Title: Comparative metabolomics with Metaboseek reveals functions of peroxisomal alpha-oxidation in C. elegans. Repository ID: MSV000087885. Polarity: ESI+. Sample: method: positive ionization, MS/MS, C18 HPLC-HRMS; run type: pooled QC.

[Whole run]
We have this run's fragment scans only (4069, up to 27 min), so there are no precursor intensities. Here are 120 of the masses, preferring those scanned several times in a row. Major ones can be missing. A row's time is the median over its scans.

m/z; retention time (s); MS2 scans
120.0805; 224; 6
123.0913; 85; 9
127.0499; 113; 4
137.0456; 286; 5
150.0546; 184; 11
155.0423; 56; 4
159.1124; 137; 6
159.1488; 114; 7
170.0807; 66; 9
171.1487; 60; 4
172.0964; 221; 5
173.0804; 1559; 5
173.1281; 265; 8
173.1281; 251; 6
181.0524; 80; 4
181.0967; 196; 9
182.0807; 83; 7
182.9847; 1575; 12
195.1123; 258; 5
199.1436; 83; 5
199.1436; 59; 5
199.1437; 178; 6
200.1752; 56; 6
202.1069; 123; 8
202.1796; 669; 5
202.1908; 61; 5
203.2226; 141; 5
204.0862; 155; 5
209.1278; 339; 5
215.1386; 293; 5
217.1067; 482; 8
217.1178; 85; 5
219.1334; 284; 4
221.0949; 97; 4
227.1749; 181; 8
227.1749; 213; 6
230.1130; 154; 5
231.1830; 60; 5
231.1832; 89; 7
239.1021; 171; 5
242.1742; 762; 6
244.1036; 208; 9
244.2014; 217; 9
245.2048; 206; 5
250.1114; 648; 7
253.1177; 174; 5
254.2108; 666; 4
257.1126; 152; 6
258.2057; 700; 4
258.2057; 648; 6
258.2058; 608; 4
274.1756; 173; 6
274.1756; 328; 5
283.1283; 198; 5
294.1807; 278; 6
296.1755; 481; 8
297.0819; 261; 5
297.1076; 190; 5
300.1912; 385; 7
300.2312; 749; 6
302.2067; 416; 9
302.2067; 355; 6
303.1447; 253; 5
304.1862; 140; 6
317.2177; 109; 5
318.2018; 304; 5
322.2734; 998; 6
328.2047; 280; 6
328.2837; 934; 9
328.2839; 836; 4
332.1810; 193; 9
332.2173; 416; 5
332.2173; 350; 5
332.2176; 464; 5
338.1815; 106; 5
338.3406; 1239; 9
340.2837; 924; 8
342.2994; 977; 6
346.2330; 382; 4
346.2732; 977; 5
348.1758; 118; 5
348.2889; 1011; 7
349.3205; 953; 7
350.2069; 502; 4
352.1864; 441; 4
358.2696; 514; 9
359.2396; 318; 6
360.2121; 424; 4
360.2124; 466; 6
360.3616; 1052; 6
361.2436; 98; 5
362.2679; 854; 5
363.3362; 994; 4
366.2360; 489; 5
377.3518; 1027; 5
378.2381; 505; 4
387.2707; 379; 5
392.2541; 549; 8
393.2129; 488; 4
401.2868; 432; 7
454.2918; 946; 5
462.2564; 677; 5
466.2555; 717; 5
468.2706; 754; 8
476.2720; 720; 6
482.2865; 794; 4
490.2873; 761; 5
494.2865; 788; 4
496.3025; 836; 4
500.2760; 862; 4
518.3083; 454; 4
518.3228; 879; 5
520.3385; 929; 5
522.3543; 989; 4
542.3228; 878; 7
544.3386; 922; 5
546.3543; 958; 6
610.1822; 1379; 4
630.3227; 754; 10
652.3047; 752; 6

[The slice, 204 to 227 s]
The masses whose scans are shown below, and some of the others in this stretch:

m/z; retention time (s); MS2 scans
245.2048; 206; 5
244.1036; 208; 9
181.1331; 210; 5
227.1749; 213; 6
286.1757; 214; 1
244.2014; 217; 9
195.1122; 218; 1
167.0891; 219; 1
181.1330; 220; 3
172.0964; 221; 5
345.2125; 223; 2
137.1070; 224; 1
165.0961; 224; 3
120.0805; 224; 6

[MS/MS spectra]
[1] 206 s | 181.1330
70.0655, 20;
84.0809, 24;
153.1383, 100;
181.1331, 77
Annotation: Composition C10H17N2O+; not identified further.

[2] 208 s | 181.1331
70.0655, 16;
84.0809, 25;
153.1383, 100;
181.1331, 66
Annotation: Composition C10H17N2O+; not identified further.

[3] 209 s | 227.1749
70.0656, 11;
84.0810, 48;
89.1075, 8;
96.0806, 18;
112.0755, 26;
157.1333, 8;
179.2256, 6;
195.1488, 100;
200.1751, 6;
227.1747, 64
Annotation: Ion C12H23N2O2+, likely [M+H]+ of C12H22N2O2; structure open.
Candidates for C12H22N2O2 [M+H]+, with the chance of each:
- COC(C)(C)CN1CCC(NC2CC2)C1=O (0.07)
- 3-(2-methoxy-2-methylpropyl)-1,3-diazaspiro[4.4]nonan-4-one, COC(C)(C)CN1CNC2(CCCC2)C1=O (0.03)
- other (0.90)

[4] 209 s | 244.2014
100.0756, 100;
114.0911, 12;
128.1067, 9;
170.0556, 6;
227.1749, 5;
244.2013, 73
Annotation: Comes out with scan 3, and the two masses fit one molecule, C12H22N2O2, as [M+H]+ there and [M+NH4]+ here. The ion is then C12H26N3O2+.
Candidates for C12H25N3O2 [M+H]+, with the chance of each:
- CCC(=O)NCCCCNCCCNC(C)=O (in silico) (0.14)
- CCC(=O)NCCCNCCCCNC(C)=O (in silico) (0.03)
- other (0.83)

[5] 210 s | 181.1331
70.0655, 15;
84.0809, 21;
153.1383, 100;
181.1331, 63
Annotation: Composition C10H17N2O+; not identified further.
Candidates for C10H16N2O [M+H]+, with the chance of each:
- Smipine, O=CN1CCCCC1C1=NCCC1 (0.09)
- O=C1C2CCCN2CC2CCCN12 (in silico) (0.08)
- other (0.83)

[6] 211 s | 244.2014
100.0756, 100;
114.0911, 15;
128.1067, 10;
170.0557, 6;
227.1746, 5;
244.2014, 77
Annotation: Comes out with scan 3, and together they fit one molecule, C12H22N2O2, as [M+H]+ there and [M+NH4]+ here. That would make the ion C12H26N3O2+.
Candidates for C12H25N3O2 [M+H]+, with the chance of each:
- CCC(=O)NCCCCNCCCNC(C)=O (in silico) (0.14)
- CCC(=O)NCCCNCCCCNC(C)=O (in silico) (0.03)
- other (0.83)

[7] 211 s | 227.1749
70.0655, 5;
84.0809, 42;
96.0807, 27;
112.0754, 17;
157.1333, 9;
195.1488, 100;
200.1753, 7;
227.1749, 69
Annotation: Ion C12H23N2O2+, likely [M+H]+ of C12H22N2O2; structure open.
Candidates for C12H22N2O2 [M+H]+, with the chance of each:
- COC(C)(C)CN1CCC(NC2CC2)C1=O (0.07)
- 3-(2-methoxy-2-methylpropyl)-1,3-diazaspiro[4.4]nonan-4-one, COC(C)(C)CN1CNC2(CCCC2)C1=O (0.03)
- other (0.90)

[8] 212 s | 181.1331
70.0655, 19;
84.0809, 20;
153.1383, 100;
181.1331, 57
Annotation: Composition C10H17N2O+; not identified further.

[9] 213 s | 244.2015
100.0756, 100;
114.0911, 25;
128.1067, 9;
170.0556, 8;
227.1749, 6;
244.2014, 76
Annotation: Appears at about the same time as scan 3, and together they fit one molecule, C12H22N2O2, as [M+H]+ there and [M+NH4]+ here. The ion is then C12H26N3O2+.
Candidates for C12H25N3O2 [M+H]+, with the chance of each:
- CCC(=O)NCCCCNCCCNC(C)=O (in silico) (0.11)
- CCC(=O)NCCCNCCCCNC(C)=O (in silico) (0.05)
- other (0.84)

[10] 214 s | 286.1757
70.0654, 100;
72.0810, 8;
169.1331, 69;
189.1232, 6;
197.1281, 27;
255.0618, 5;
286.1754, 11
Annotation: Tentatively Pro-Val-Ala, CC(NC(=O)C(NC(=O)C1CCCN1)C(C)C)C(=O)O or a related isomer (C13H23N3O4, [M+H]+).

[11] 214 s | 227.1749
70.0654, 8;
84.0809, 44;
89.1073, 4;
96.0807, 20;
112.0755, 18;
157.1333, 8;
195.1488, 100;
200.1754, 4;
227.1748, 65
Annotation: Ion C12H23N2O2+, likely [M+H]+ of C12H22N2O2; structure open.
Candidates for C12H22N2O2 [M+H]+, with the chance of each:
- COC(C)(C)CN1CCC(NC2CC2)C1=O (0.07)
- 3-(2-methoxy-2-methylpropyl)-1,3-diazaspiro[4.4]nonan-4-one, COC(C)(C)CN1CNC2(CCCC2)C1=O (0.03)
- other (0.90)

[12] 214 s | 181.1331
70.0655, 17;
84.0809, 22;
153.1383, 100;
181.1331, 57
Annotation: Composition C10H17N2O+; not identified further.
Candidates for C10H16N2O [M+H]+, with the chance of each:
- Smipine, O=CN1CCCCC1C1=NCCC1 (0.09)
- O=C1C2CCCN2CC2CCCN12 (in silico) (0.08)
- other (0.83)

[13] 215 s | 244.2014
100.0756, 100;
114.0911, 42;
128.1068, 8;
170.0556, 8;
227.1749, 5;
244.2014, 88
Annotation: Elutes with scan 3, and together they fit one molecule, C12H22N2O2, as [M+H]+ there and [M+NH4]+ here. That would make the ion C12H26N3O2+.
Candidates for C12H25N3O2 [M+H]+, with the chance of each:
- CCC(=O)NCCCCNCCCNC(C)=O (in silico) (0.11)
- CCC(=O)NCCCNCCCCNC(C)=O (in silico) (0.05)
- other (0.84)

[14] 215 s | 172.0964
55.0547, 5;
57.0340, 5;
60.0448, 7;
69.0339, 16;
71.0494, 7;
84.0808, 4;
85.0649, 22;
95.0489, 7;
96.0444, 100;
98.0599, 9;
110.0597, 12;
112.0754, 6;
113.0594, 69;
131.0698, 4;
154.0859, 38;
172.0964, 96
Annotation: Composition C8H14NO3+; not identified further.

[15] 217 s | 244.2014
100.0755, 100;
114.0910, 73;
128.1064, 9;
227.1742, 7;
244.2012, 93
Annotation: Appears at about the same time as scan 3, and the two masses fit one molecule, C12H22N2O2, as [M+H]+ there and [M+NH4]+ here. So this ion is probably C12H26N3O2+.

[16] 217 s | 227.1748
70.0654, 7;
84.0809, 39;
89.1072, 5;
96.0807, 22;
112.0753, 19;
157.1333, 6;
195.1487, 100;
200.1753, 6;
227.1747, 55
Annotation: Ion C12H23N2O2+, likely [M+H]+ of C12H22N2O2; structure open.
Candidates for C12H22N2O2 [M+H]+, with the chance of each:
- COC(C)(C)CN1CCC(NC2CC2)C1=O (0.07)
- 3-(2-methoxy-2-methylpropyl)-1,3-diazaspiro[4.4]nonan-4-one, COC(C)(C)CN1CNC2(CCCC2)C1=O (0.03)
- other (0.90)

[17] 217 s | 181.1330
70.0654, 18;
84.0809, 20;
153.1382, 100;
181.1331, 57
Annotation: Composition C10H17N2O+; not identified further.

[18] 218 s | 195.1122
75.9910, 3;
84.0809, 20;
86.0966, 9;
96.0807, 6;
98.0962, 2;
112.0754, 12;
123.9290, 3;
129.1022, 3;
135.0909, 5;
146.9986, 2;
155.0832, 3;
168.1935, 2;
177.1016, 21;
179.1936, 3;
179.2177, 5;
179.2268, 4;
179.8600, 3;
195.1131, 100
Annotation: Ion C10H15N2O2+, likely [M+H]+ of C10H14N2O2; structure open.

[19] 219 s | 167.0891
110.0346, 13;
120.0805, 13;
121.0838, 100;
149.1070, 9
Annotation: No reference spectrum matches. No formula scored well. Neutral losses: CH2O2 to 121.0838.

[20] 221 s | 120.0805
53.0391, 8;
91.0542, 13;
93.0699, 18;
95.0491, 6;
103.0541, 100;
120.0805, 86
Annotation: Composition C8H10N+; not identified further.

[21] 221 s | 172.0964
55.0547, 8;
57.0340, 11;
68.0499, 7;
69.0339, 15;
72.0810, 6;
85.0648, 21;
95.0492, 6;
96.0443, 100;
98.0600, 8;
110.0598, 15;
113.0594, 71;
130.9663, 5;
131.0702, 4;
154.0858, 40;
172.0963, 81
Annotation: Composition C8H14NO3+; not identified further.

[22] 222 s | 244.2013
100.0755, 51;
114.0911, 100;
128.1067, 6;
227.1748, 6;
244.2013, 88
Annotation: This mass peaks at the same time as that of scan 3, and together they fit one molecule, C12H22N2O2, as [M+H]+ there and [M+NH4]+ here. So this ion is probably C12H26N3O2+.

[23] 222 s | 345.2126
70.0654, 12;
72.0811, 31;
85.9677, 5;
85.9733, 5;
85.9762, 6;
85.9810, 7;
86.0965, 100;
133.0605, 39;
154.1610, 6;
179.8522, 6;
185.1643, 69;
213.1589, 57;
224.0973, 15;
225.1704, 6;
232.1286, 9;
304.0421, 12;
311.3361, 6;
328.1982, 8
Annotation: Ion C15H29N4O5+, likely [M+H]+ of C15H28N4O5; structure open. Class: Polypeptides.
Candidates for C15H28N4O5 [M+H]+, with the chance of each:
- Val-Leu-Asn, CC(C)CC(NC(=O)C(N)C(C)C)C(=O)NC(CC(N)=O)C(=O)O (0.21)
- Val-Ile-Asn, CCC(C)C(NC(=O)C(N)C(C)C)C(=O)NC(CC(N)=O)C(=O)O (0.08)
- other (0.71)

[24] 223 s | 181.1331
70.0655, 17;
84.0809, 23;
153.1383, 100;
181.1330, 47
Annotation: Composition C10H17N2O+; not identified further.

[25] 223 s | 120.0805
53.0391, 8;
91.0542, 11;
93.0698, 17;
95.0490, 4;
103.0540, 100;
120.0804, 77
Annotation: Composition C8H10N+; not identified further.

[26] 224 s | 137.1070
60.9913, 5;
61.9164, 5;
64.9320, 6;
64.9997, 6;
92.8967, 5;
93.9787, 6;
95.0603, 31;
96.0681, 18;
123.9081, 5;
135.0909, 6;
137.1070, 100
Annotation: Ion C8H13N2+, likely [M+H]+ of C8H12N2; structure open.
Candidates for C8H12N2 [M+H]+, with the chance of each:
- 2-Isopropyl-5-methylpyrazine, Cc1cnc(C(C)C)cn1 (0.49)
- other (0.51)

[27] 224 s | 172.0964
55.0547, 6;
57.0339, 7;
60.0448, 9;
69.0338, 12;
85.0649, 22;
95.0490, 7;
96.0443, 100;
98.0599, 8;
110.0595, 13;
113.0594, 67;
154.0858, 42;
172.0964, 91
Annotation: Composition C8H14NO3+; not identified further.

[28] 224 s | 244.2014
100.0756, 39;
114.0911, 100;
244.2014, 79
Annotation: This mass peaks at the same time as that of scan 3, and the two masses fit one molecule, C12H22N2O2, as [M+H]+ there and [M+NH4]+ here. That would make the ion C12H26N3O2+.

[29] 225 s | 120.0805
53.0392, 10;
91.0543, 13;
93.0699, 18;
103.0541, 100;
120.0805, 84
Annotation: Composition C8H10N+; not identified further.

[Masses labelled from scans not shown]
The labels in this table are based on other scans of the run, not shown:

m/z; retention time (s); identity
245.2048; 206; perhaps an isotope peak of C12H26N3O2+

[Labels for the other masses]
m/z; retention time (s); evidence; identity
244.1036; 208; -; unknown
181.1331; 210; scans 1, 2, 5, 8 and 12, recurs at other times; C10H17N2O+ (perhaps background, or a peak's tail)
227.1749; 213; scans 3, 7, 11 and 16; probably C12H22N2O2 [M+H]+
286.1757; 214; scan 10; tentatively Pro-Val-Ala or an isomer, C13H23N3O4 [M+H]+
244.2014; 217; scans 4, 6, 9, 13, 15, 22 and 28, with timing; probably [M+NH4]+ of the molecule that gives 227.1749 (C12H22N2O2)
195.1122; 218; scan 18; probably C10H14N2O2 [M+H]+
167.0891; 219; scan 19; unknown
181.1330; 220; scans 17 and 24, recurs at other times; C10H17N2O+ (perhaps background, or a peak's tail)
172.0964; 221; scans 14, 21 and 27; C8H14NO3+
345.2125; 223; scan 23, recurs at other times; probably C15H28N4O5 [M+H]+ (perhaps background, or a peak's tail)
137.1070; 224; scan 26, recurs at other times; probably C8H12N2 [M+H]+ (perhaps background, or a peak's tail)
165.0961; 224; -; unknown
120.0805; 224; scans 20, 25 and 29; C8H10N+

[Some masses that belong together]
- At 213 s, 2 masses probably come from one molecule, C12H22N2O2: 227.1749 [M+H]+ and 244.2014 [M+NH4]+.